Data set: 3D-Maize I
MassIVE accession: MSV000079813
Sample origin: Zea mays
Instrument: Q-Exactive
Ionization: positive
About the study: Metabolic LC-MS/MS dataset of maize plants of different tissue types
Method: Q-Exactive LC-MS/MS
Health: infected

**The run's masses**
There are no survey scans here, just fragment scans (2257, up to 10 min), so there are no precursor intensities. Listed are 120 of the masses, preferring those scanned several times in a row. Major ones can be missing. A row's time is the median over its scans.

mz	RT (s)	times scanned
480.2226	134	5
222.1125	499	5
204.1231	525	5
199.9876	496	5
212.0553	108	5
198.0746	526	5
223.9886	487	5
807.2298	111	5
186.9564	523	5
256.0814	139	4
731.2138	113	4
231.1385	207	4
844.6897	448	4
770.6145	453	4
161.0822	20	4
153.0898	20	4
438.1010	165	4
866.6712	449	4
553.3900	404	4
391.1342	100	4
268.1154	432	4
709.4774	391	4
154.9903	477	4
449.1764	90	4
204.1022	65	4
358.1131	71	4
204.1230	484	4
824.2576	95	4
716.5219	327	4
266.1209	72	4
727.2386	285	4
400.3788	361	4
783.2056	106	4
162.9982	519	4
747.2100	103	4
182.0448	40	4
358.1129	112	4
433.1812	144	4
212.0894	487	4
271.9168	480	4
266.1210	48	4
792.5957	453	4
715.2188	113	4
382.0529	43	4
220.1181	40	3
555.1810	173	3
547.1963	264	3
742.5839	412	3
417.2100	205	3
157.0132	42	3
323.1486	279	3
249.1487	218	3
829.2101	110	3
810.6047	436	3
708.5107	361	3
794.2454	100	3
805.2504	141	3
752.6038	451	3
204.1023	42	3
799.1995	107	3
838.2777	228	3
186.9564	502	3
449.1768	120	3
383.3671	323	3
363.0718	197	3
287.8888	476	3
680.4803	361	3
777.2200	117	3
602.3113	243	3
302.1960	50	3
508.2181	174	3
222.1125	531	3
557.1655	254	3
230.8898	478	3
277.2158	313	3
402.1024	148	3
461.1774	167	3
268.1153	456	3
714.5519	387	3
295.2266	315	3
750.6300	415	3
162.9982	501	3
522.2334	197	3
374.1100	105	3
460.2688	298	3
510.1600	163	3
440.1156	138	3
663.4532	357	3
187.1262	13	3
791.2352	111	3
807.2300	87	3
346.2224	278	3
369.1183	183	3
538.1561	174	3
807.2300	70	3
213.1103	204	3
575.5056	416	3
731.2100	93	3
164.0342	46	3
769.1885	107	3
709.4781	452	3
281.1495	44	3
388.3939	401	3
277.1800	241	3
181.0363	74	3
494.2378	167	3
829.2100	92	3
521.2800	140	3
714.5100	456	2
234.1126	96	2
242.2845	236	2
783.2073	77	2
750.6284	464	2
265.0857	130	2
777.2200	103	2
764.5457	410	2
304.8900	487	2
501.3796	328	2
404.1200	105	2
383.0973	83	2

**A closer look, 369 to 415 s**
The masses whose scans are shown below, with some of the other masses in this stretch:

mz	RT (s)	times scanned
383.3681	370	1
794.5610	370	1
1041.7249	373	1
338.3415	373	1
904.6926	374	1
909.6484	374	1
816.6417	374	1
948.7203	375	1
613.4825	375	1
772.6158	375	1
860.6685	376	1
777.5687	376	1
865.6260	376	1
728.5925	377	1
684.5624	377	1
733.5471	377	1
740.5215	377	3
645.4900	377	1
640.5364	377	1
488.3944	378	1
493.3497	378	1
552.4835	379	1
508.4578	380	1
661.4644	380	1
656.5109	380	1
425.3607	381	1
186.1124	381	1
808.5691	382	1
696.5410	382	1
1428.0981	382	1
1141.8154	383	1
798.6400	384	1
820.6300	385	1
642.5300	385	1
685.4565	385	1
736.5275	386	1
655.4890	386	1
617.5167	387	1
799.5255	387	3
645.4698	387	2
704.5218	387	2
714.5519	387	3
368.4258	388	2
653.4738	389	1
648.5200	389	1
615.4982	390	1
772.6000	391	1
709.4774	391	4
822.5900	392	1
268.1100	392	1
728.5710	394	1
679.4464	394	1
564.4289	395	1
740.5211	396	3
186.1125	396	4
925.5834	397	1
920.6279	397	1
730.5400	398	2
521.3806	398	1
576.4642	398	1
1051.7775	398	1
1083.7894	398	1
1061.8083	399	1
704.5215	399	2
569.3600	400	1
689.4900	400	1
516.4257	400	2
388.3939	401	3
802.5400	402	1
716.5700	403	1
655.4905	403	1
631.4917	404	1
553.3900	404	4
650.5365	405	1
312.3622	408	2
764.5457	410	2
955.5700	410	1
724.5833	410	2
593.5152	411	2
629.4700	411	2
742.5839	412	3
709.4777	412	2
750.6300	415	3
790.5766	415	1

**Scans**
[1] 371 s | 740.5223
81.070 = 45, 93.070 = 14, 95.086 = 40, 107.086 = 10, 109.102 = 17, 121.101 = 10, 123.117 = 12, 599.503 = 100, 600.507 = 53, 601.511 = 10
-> Assigned product ions: 599.503 C39H67O4+, 95.086 C7H11+, 81.070 C6H9+. [M+H]+ of PE 36:4, C41H74NO8P (rule-based lipid annotation).

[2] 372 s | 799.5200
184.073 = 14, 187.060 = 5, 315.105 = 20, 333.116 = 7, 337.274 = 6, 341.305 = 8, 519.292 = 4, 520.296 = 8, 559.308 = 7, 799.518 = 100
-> Not annotated.

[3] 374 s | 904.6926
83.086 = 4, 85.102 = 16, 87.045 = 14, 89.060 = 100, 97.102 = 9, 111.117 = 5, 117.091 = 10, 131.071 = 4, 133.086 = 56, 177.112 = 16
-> Fragment formulas: 133.086 C6H13O3+, 89.060 C4H9O2+. C46H98NO15+; most likely C46H94O15 as [M+NH4]+. No structure assigned. Class: Organooxygen compounds.
Chance of each structure for C46H94O15 [M+NH4]+:
CCCCCCCCCCCCCCCCCCOCCOCCOCCOCCOCCOCCOCCOCCOCCOCCOCCOCCOCCOCCO 0.48
other 0.52

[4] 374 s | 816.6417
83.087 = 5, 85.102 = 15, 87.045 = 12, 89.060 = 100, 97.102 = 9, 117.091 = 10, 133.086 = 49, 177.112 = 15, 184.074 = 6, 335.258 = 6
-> Fragment formulas: 177.112 C8H17O4+, 133.086 C6H13O3+, 117.091 C6H13O2+, 89.060 C4H9O2+, 87.045 C4H7O2+, 85.102 C6H13+. C42H90NO13+; most likely C42H86O13 as [M+NH4]+. No structure assigned. Class: Organooxygen compounds.

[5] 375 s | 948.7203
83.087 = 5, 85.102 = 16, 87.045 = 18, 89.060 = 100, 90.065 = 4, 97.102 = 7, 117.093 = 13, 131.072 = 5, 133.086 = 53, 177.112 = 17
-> Assigned product ions: 133.086 C6H13O3+, 89.060 C4H9O2+, 87.045 C4H7O2+. C48H102NO16+; most likely C48H98O16 as [M+NH4]+. No structure assigned.
Chance of each structure for C48H98O16 [M+NH4]+:
CCCCCCCCCCCCCCCCCCOCCOCCOCCOCCOCCOCCOCCOCCOCCOCCOCCOCCOCCOCCOCCO 0.48
other 0.52

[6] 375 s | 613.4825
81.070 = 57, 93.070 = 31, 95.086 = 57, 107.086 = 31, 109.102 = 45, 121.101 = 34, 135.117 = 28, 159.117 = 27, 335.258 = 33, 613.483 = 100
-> C39H65O5+; most likely C39H64O5 as [M+H]+. No structure assigned. Class: Glycerolipids.

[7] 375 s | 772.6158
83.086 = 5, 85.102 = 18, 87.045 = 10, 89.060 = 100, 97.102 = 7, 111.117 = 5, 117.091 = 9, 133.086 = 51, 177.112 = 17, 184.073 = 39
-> Low-mass fragments fit 133.086 C6H13O3+, 117.091 C6H13O2+, 89.060 C4H9O2+, 87.045 C4H7O2+, 85.102 C6H13+.

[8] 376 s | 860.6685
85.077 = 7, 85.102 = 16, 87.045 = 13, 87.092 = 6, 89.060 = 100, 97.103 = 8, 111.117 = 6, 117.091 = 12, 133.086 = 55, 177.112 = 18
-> Assigned product ions: 177.112 C8H17O4+, 133.086 C6H13O3+, 117.091 C6H13O2+, 89.060 C4H9O2+, 87.045 C4H7O2+, 85.102 C6H13+. Tentatively CCCCCCCCCCCCCCCCCCOCCOCCOCCOCCOCCOCCOCCOCCOCCOCCOCCOCCOCCO or a related isomer (C44H90O14, [M+NH4]+). Class: Organooxygen compounds.

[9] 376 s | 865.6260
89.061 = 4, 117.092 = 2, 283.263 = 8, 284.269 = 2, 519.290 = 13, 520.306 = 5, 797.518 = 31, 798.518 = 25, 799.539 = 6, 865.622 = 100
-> Elutes with scan 8, and together they fit one molecule, C44H90O14, as [M+NH4]+ there and [M+Na]+ here. So this ion is probably C44H90NaO14+.

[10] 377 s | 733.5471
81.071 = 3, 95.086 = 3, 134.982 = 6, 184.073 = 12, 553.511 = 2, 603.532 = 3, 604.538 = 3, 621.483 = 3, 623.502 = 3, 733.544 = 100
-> Low-mass fragments fit 95.086 C7H11+, 81.071 C6H9+.

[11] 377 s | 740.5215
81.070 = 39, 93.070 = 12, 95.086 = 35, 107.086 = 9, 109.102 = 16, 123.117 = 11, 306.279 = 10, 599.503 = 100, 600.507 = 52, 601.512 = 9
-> Assigned ions: 599.503 C39H67O4+, 123.117 C9H15+, 109.102 C8H13+, 95.086 C7H11+, 93.070 C7H9+, 81.070 C6H9+. phosphatidylethanolamine; PE 36:4; C41H74NO8P; [M+H]+. Only the total of carbons and double bonds is known.

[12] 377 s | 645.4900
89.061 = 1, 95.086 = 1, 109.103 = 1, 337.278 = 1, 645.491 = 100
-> The ion is C34H70NaO9+. Another ion of the same compound would help confirm this.

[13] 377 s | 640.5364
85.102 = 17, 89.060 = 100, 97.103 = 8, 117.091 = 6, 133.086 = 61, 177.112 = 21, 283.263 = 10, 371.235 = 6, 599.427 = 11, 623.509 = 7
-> Fragments: 623.509 C34H71O9+, 283.263 C18H35O2+, 117.091 C6H13O2+, 85.102 C6H13+. Tentatively CCCCCCCCCCCCCCCCCCOCCOCCOCCOCCOCCOCCOCCOCCO or a related isomer (C34H70O9, [M+NH4]+). Class: Organooxygen compounds.

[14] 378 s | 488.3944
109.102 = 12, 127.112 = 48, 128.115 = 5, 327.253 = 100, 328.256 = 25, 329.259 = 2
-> Fragments: 327.253 C19H35O4+, 127.112 C8H15O+, 109.102 C8H13+. Ion formula probably C27H54NO6+.

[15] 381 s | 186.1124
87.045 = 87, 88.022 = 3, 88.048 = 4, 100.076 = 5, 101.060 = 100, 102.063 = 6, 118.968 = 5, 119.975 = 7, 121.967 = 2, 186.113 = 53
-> Assigned ions: 101.060 C5H9O2+, 100.076 C5H10NO+, 87.045 C4H7O2+. The ion is C9H16NO3+.

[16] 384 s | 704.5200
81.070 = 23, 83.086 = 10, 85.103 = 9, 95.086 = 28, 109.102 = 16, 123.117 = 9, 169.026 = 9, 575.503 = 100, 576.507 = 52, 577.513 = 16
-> Fragment formulas: 575.503 C37H67O4+, 95.086 C7H11+, 81.070 C6H9+. C38H75NO8P+; most likely C38H71O8P as [M+NH4]+. No structure assigned. Class: Glycerophospholipids.

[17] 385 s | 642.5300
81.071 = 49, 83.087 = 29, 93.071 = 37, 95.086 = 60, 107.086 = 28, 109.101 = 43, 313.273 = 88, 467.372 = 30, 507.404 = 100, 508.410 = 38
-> Peaks explained: 467.372 C28H51O5+, 313.273 C19H37O3+, 109.101 C8H13+, 95.086 C7H11+, 93.071 C7H9+, 81.071 C6H9+. Ion formula probably C37H72NO7+.

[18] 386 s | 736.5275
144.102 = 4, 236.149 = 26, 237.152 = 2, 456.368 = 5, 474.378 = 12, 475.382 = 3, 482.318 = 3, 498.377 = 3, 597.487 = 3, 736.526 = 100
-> Low-mass fragments fit 144.102 C7H14NO2+.

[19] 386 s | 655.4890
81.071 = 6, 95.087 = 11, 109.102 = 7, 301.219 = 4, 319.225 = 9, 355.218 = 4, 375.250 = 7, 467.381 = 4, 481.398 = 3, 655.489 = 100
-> Ion formula probably C39H68NaO6+. Another ion of the same compound would help confirm this.

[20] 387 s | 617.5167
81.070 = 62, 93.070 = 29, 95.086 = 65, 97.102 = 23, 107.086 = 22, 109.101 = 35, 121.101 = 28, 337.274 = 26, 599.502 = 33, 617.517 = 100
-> Assigned product ions: 599.502 C39H67O4+, 121.101 C9H13+, 109.101 C8H13+, 95.086 C7H11+, 93.070 C7H9+, 81.070 C6H9+. Ion formula probably C39H69O5+.

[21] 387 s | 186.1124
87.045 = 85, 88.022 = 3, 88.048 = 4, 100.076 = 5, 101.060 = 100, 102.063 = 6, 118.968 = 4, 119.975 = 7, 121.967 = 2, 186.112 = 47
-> Assigned ions: 101.060 C5H9O2+, 87.045 C4H7O2+. The ion is C9H16NO3+.

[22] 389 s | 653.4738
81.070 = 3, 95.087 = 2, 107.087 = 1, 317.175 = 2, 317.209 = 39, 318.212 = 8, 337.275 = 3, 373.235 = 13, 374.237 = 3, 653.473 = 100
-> Ion formula probably C39H66NaO6+.

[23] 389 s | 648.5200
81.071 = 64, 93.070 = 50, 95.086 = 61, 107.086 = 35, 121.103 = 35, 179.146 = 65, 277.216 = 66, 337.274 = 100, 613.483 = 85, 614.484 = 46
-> Fragment formulas: 613.483 C39H65O5+, 337.274 C21H37O3+, 277.216 C18H29O2+, 95.086 C7H11+, 93.070 C7H9+, 81.071 C6H9+. Ion formula probably C39H70NO6+.

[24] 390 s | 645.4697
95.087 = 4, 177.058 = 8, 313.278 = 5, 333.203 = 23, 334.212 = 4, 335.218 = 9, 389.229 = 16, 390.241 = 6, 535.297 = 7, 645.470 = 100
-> Ion formula probably C37H66NaO7+. A better scan would help confirm this.

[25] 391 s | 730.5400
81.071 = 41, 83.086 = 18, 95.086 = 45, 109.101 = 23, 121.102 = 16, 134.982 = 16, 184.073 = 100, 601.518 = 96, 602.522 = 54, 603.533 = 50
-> Fragments: 601.518 C39H69O4+, 184.073 C5H15NO4P+. The ion is C40H77NO8P+. Class: Glycerophospholipids.

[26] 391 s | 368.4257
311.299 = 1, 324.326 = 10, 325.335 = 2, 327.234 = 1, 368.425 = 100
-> Ion formula probably C25H54N+. A better scan would help confirm this.

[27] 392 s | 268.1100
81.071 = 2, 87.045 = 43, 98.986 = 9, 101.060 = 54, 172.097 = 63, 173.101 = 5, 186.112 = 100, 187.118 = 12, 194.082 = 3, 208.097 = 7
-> Low-mass fragments fit 101.060 C5H9O2+, 87.045 C4H7O2+.

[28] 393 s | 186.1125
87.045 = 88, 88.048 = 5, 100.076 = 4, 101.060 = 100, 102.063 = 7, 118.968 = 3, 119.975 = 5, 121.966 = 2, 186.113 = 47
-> Assigned product ions: 101.060 C5H9O2+, 100.076 C5H10NO+, 87.045 C4H7O2+. The ion is C9H16NO3+.

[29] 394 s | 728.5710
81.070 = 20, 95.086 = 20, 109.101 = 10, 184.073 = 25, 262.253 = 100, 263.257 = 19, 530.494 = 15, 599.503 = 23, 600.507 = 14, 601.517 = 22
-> Assigned product ions: 599.503 C39H67O4+, 530.494 C35H64NO2+, 262.253 C18H32N+, 109.101 C8H13+, 95.086 C7H11+, 81.070 C6H9+. Tentatively the lipid HexCer 35:2;O3 (C41H77NO9, [M+H]+).

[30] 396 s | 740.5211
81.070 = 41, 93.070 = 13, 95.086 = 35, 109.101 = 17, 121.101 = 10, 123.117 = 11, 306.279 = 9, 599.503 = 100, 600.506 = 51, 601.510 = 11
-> Assigned product ions: 599.503 C39H67O4+, 81.070 C6H9+. [M+H]+ of PE 36:4, C41H74NO8P (rule-based lipid annotation).

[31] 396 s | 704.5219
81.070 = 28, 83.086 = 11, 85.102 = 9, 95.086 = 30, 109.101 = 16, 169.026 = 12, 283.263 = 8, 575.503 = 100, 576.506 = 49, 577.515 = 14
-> Assigned product ions: 575.503 C37H67O4+, 95.086 C7H11+. The ion is C38H75NO8P+. Class: Glycerophospholipids.

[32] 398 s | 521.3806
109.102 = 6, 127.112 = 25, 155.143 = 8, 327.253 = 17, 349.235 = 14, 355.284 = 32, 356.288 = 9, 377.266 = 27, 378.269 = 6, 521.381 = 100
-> Assigned product ions: 377.266 C21H38NaO4+, 349.235 C19H34NaO4+, 327.253 C19H35O4+, 127.112 C8H15O+. Ion formula probably C29H54NaO6+.

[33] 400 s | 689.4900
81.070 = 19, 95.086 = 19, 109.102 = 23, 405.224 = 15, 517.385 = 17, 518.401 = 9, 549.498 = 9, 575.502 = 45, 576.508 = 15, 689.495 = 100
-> Low-mass fragments fit 109.102 C8H13+, 95.086 C7H11+, 81.070 C6H9+.

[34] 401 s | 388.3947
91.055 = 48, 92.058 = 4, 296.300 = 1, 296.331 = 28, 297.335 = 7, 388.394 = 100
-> [M]+ of C27H50N: N-Benzyldimethylstearyl ammonium, CCCCCCCCCCCCCCCCCC[N+](C)(C)Cc1ccccc1, or an isomer much like it. Class: Benzene and substituted derivatives.

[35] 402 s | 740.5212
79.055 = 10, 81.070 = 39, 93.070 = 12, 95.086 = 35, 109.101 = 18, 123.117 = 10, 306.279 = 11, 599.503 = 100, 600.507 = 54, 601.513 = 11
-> PE 36:4, C41H74NO8P, [M+H]+; phosphatidylethanolamine by its class-specific fragments.

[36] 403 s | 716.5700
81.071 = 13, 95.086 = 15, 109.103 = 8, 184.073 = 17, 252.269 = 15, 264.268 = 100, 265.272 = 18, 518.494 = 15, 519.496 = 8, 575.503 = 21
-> Tentatively the lipid HexCer 34:1;O3 (C40H77NO9, [M+H]+).

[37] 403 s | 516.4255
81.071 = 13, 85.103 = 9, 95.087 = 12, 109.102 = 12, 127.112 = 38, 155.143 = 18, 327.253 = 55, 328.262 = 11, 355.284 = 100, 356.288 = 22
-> C29H58NO6+; most likely C29H54O6 as [M+NH4]+. No structure assigned. Class: Glycerolipids.

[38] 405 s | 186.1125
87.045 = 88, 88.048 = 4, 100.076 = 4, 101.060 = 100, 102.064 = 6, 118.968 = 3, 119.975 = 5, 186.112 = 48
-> Assigned product ions: 101.060 C5H9O2+, 100.076 C5H10NO+, 87.045 C4H7O2+. The ion is C9H16NO3+.

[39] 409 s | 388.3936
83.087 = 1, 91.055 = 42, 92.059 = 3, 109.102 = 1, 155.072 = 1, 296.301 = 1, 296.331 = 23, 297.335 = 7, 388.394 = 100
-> Fragments: 296.331 C20H42N+, 91.055 C7H7+. [M]+ of C27H50N: N-Benzyldimethylstearyl ammonium, CCCCCCCCCCCCCCCCCC[N+](C)(C)Cc1ccccc1, or an isomer much like it. Class: Benzene and substituted derivatives.

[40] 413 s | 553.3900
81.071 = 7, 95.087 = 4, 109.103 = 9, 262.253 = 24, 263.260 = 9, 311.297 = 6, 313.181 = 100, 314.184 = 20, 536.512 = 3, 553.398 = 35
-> [M+Na]+ of C30H58O5S; probably CCCCCCCCCCCCOC(=O)CCSCCC(=O)OCCCCCCC(O)CCCCC or a near isomer. Another ion of the same compound would help confirm this.

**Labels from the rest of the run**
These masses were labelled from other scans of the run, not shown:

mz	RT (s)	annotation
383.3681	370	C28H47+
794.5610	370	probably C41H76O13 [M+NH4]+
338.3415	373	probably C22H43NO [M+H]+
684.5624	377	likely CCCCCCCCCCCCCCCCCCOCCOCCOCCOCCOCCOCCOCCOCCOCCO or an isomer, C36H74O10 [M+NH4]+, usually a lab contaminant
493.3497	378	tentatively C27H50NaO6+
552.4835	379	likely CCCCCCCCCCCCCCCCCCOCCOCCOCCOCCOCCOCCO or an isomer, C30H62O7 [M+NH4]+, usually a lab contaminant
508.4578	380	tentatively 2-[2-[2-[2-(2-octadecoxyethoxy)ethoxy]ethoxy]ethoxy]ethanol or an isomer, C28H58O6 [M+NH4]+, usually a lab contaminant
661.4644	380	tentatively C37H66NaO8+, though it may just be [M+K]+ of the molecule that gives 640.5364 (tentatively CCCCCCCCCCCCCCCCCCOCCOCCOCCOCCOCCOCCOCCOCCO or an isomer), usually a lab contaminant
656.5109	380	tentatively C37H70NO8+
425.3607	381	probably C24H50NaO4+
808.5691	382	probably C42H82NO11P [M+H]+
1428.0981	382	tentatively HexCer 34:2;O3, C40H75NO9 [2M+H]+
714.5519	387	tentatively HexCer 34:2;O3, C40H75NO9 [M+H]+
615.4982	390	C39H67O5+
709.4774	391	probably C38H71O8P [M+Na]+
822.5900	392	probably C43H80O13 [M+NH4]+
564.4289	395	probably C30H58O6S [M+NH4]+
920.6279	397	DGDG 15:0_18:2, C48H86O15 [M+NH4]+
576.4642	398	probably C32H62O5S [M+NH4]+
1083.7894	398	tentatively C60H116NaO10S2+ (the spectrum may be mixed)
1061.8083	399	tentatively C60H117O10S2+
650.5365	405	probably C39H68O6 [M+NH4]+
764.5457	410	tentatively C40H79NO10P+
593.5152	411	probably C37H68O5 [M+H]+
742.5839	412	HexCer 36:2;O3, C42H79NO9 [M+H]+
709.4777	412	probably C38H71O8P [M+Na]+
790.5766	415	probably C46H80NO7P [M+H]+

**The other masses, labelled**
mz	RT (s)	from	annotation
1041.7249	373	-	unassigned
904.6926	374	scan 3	probably C46H94O15 [M+NH4]+
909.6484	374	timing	probably [M+Na]+ of the molecule that gives 904.6926 (C46H94O15)
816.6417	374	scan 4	probably C42H86O13 [M+NH4]+
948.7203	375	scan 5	probably C48H98O16 [M+NH4]+
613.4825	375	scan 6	probably C39H64O5 [M+H]+
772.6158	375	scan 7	unassigned
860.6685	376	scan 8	tentatively CCCCCCCCCCCCCCCCCCOCCOCCOCCOCCOCCOCCOCCOCCOCCOCCOCCOCCOCCO or an isomer, C44H90O14 [M+NH4]+, usually a lab contaminant
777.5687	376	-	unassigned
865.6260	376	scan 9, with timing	probably [M+Na]+ of the molecule that gives 860.6685 (C44H90O14), usually a lab contaminant
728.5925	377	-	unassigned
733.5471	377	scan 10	unassigned
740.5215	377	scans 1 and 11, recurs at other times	PE 36:4, C41H74NO8P [M+H]+ (perhaps background, or a peak's tail)
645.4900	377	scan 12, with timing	probably [M+Na]+ of the molecule that gives 640.5364 (tentatively CCCCCCCCCCCCCCCCCCOCCOCCOCCOCCOCCOCCOCCOCCO or an isomer), usually a lab contaminant
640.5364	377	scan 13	tentatively CCCCCCCCCCCCCCCCCCOCCOCCOCCOCCOCCOCCOCCOCCO or an isomer, C34H70O9 [M+NH4]+, usually a lab contaminant
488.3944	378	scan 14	tentatively C27H54NO6+
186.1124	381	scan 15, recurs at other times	C9H16NO3+ (perhaps background, or a peak's tail)
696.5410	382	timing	probably [M+H-H2O]+ of the molecule that gives 1428.0981 (tentatively HexCer 34:2;O3)
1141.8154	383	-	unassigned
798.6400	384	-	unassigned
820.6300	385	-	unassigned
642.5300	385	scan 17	tentatively C37H72NO7+
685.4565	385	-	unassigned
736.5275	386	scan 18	unassigned
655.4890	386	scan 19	tentatively C39H68NaO6+
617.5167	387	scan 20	tentatively C39H69O5+
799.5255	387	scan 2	unassigned
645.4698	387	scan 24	tentatively C37H66NaO7+
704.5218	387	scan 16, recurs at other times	probably C38H71O8P [M+NH4]+ (perhaps background, or a peak's tail)
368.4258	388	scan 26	tentatively C25H54N+
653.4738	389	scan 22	tentatively C39H66NaO6+
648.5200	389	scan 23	tentatively C39H70NO6+
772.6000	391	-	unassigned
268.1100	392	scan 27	unassigned
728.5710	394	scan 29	tentatively HexCer 35:2;O3, C41H77NO9 [M+H]+
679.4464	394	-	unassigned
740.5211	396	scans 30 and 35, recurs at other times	PE 36:4, C41H74NO8P [M+H]+ (perhaps background, or a peak's tail)
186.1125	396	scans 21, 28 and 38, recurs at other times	C9H16NO3+ (perhaps background, or a peak's tail)
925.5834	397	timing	probably [M+Na]+ of the molecule that gives 920.6279 (DGDG 15:0_18:2)
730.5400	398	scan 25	C40H77NO8P+
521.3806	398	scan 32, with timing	probably [M+Na]+ of the molecule that gives 516.4257 (C29H54O6)
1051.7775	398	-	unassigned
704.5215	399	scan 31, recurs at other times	C38H75NO8P+ (perhaps background, or a peak's tail)
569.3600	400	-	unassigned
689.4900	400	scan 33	unassigned
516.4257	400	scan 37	probably C29H54O6 [M+NH4]+
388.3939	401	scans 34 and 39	N-Benzyldimethylstearyl ammonium or an isomer, C27H50N [M]+, usually a lab contaminant
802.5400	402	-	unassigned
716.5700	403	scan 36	tentatively HexCer 34:1;O3, C40H77NO9 [M+H]+
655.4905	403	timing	probably [M+Na]+ of the molecule that gives 650.5365 (C39H68O6)
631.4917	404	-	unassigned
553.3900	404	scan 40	likely CCCCCCCCCCCCOC(=O)CCSCCC(=O)OCCCCCCC(O)CCCCC or an isomer, C30H58O5S [M+Na]+, usually a lab contaminant
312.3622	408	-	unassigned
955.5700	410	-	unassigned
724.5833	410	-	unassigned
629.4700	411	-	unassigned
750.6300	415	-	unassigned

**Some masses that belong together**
- At 374 s, 2 masses probably come from one molecule, C46H94O15: 904.6926 [M+NH4]+ and 909.6484 [M+Na]+.
- At 376 s, 2 masses probably come from one molecule, tentatively CCCCCCCCCCCCCCCCCCOCCOCCOCCOCCOCCOCCOCCOCCOCCOCCOCCOCCOCCO or an isomer (C44H90O14), usually a lab contaminant: 860.6685 [M+NH4]+ and 865.6260 [M+Na]+.
- At 377 s, 2 masses probably come from one molecule, tentatively CCCCCCCCCCCCCCCCCCOCCOCCOCCOCCOCCOCCOCCOCCO or an isomer (C34H70O9), usually a lab contaminant: 640.5364 [M+NH4]+ and 645.4900 [M+Na]+.
- At 382 s, 2 masses probably come from one molecule, tentatively HexCer 34:2;O3 (C40H75NO9): 1428.0981 [2M+H]+ and 696.5410 [M+H-H2O]+.
- At 397 s, 2 masses probably come from one molecule, DGDG 15:0_18:2 (C48H86O15): 920.6279 [M+NH4]+ and 925.5834 [M+Na]+.
- At 400 s, 2 masses probably come from one molecule, C29H54O6: 516.4257 [M+NH4]+ and 521.3806 [M+Na]+.
- At 405 s, 2 masses probably come from one molecule, C39H68O6: 650.5365 [M+NH4]+ and 655.4905 [M+Na]+.